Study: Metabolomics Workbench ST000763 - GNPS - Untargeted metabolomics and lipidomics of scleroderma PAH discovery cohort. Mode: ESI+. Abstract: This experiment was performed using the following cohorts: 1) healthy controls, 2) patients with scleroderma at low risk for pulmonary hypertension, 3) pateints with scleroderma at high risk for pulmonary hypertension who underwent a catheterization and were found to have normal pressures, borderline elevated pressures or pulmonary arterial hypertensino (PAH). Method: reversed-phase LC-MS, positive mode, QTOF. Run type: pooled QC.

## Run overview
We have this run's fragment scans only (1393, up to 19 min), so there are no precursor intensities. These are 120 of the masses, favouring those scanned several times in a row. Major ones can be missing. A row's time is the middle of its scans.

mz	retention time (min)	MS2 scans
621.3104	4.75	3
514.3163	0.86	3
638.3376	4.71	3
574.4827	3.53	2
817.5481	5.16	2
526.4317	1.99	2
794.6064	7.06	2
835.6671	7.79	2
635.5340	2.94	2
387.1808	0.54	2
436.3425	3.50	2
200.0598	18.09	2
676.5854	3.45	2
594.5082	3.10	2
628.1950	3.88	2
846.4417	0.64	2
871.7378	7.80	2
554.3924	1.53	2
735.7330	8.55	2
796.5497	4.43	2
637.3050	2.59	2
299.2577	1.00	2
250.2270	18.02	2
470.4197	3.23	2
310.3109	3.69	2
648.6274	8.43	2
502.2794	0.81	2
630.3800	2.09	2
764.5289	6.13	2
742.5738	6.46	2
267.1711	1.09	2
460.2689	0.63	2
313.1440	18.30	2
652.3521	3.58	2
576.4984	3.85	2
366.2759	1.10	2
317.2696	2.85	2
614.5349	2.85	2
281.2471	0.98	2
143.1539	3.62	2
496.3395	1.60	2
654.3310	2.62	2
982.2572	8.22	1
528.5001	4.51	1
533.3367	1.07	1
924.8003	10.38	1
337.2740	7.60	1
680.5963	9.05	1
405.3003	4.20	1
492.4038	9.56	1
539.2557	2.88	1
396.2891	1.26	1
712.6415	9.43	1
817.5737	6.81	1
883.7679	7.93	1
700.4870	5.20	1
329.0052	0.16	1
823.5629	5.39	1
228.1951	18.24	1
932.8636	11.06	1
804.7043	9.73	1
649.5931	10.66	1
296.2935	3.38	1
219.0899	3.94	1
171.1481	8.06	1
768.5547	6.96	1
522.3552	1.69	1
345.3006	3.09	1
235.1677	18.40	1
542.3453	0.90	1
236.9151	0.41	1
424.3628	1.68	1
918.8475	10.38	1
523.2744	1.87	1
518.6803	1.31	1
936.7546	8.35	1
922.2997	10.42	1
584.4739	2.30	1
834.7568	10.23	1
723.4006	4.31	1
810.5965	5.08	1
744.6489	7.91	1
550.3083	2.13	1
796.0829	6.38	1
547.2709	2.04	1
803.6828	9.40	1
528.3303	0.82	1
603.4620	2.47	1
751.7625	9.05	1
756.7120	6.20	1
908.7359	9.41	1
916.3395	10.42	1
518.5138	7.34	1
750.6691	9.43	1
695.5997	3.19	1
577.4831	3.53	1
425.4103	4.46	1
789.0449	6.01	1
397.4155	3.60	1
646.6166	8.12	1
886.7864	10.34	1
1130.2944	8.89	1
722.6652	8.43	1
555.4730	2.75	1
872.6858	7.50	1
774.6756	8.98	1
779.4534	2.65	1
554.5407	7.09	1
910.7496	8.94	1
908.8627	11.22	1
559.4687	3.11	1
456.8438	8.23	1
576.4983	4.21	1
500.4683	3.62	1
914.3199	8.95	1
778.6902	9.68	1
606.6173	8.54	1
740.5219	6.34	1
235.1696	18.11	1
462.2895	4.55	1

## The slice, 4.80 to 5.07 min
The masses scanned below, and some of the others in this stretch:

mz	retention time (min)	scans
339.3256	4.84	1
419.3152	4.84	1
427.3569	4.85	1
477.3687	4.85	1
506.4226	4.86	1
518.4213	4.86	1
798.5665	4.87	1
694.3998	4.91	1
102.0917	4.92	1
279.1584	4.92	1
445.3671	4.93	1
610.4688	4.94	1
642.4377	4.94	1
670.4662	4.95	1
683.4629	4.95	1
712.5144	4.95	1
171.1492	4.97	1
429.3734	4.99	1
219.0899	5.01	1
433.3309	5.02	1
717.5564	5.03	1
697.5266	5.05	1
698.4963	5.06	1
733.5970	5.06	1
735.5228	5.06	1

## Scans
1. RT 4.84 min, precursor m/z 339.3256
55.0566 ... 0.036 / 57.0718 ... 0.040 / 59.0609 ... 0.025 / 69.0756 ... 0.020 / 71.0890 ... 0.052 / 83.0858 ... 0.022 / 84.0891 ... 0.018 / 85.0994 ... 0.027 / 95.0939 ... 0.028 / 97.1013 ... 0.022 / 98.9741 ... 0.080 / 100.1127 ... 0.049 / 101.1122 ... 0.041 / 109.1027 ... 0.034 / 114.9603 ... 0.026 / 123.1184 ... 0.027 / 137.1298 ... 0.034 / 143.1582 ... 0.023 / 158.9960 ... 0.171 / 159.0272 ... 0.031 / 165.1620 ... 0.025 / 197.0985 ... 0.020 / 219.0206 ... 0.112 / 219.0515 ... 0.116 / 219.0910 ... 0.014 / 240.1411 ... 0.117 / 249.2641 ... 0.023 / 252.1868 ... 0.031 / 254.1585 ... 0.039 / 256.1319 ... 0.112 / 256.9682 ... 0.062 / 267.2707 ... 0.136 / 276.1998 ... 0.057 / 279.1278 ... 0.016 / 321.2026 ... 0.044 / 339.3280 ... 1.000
Best ion formula, uncertain: C22H43O2+.

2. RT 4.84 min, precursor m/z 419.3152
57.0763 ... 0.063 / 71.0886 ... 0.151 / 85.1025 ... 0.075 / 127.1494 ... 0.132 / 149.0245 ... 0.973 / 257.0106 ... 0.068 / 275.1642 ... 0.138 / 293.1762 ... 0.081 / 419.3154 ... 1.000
Likely Diisononyl phthalate, CC(C)CCCCCCOC(=O)c1ccccc1C(=O)OCCCCCCC(C)C or a close isomer (C26H42O4, [M+H]+). Class: Benzene and substituted derivatives.
Assigned peaks: 419.3154 = C26H43O4+ (precursor); 293.1762 = C17H25O4+; 275.1642 = C17H23O3+; 149.0245 = C8H5O3+; 127.1494 = C9H19+

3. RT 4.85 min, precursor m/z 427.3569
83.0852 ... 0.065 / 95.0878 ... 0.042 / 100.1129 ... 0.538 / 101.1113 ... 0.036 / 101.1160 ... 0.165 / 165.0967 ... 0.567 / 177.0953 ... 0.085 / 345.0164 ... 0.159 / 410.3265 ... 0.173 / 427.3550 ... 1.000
Fragments with one fitting formula: 100.1129 C6H14N+, 83.0852 C6H11+. No formula scored well. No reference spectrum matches.

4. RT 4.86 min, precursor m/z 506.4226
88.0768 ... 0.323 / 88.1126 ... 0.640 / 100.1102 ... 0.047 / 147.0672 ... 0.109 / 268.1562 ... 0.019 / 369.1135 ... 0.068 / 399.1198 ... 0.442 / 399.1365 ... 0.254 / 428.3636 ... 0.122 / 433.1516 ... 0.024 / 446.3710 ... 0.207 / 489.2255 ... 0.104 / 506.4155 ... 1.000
Fragments with one fitting formula: 88.1126 C5H14N+, 88.0768 C4H10NO+. No formula scored well. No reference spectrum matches.

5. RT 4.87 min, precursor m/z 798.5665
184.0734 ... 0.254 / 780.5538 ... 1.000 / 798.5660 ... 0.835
C44H81NO9P+; most likely C44H80NO9P as [M+H]+. No structure assigned. Class: Glycerophospholipids.
Assigned peaks: 798.5660 = C44H81NO9P+ (precursor); 780.5538 = C44H79NO8P+; 184.0734 = C5H15NO4P+

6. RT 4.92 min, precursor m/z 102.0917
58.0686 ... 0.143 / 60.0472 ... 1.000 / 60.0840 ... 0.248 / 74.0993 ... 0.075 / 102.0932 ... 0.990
Best ion formula, uncertain: C5H12NO+.

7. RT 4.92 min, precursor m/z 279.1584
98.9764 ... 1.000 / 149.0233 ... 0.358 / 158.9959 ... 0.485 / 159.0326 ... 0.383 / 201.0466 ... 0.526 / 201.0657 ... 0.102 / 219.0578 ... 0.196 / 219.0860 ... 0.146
Reads as calcium adduct ion (CaC10H27N2O4+).

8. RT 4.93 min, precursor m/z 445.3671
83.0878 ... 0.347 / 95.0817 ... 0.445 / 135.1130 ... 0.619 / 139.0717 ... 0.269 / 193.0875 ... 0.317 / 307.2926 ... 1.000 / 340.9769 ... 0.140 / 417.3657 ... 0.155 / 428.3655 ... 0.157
Composition C29H49O3+; not identified further. This scan alone may not settle the call.

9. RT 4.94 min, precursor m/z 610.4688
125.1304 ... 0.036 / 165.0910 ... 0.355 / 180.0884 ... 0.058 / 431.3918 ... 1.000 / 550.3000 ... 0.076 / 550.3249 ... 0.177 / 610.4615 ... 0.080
Tentatively Cc1c(C)c2c(c(C)c1OC1OC(CO)C(O)C(O)C1O)CCC(C)(CCCC(C)CCCC(C)CCCC(C)C)O2 or a related isomer (C35H60O7, [M+NH4]+).
Assigned peaks: 431.3918 = C29H51O2+; 165.0910 = C10H13O2+

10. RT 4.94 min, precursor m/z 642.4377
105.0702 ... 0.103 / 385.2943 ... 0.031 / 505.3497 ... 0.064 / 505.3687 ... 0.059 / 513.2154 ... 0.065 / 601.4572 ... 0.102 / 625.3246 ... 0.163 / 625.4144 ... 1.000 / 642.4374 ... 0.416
Neutral losses: NH3 to 625.4144. Fragments with one fitting formula: 105.0702 C8H9+. No formula scored well. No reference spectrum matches.

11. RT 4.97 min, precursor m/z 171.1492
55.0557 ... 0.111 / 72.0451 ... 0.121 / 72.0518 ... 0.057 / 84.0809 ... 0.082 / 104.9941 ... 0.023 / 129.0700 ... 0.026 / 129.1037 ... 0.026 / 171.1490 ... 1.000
Composition C9H19N2O+; not identified further. This scan alone may not settle the call.
Assigned peaks: 171.1490 = C9H19N2O+ (precursor); 129.1037 = C6H13N2O+; 84.0809 = C5H10N+; 72.0451 = C3H6NO+

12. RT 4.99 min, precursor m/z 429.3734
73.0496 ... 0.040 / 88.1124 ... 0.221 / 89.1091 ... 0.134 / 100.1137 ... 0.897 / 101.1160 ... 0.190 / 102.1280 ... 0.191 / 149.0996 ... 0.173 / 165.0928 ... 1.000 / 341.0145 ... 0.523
Fragments with one fitting formula: 102.1280 C6H16N+, 88.1124 C5H14N+. No formula scored well. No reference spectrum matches.

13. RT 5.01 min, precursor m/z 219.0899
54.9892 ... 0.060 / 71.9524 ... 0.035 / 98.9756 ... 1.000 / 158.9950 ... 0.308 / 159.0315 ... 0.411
Likely metal adduct ion.

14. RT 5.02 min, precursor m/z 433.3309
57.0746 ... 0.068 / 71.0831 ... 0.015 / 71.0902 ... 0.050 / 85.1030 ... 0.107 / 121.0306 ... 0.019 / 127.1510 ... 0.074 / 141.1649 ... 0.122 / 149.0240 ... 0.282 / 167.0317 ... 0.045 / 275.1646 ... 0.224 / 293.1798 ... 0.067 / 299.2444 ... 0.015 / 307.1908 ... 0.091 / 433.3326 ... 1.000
Composition C27H45O4+; not identified further. This scan alone may not settle the call.
Assigned peaks: 433.3326 = C27H45O4+ (precursor); 307.1908 = C18H27O4+; 275.1646 = C17H23O3+; 149.0240 = C8H5O3+; 141.1649 = C10H21+

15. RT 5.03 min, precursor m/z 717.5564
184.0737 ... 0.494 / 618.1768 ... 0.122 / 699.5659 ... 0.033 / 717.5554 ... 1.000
Tentatively the lipid SM 34:2;O3 (C39H77N2O7P, [M+H]+). Another ion of the same compound would help confirm this.
Assigned peaks: 717.5554 = C39H78N2O7P+ (precursor); 184.0737 = C5H15NO4P+

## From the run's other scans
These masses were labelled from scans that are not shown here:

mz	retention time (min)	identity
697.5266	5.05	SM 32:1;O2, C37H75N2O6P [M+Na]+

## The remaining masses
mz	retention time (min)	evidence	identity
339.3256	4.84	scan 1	tentatively C22H43O2+
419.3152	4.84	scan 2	likely Diisononyl phthalate or an isomer, C26H42O4 [M+H]+, usually a lab contaminant
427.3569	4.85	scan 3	unassigned
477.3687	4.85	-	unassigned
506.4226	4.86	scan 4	unassigned
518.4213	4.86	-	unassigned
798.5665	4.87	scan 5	probably C44H80NO9P [M+H]+
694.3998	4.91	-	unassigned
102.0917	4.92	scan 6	tentatively C5H12NO+
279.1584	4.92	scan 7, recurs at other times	probably a calcium adduct ion (perhaps background, or a peak's tail)
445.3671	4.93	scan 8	probably C29H49O3+
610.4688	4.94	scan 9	tentatively Cc1c(C)c2c(c(C)c1OC1OC(CO)C(O)C(O)C1O)CCC(C)(CCCC(C)CCCC(C)CCCC(C)C)O2 or an isomer, C35H60O7 [M+NH4]+
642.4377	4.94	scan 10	unassigned
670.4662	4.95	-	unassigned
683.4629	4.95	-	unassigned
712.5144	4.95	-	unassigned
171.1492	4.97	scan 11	probably C9H19N2O+
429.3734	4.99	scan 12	unassigned
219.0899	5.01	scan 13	probably a metal adduct ion
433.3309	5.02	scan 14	probably C27H45O4+
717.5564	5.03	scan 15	tentatively SM 34:2;O3, C39H77N2O7P [M+H]+
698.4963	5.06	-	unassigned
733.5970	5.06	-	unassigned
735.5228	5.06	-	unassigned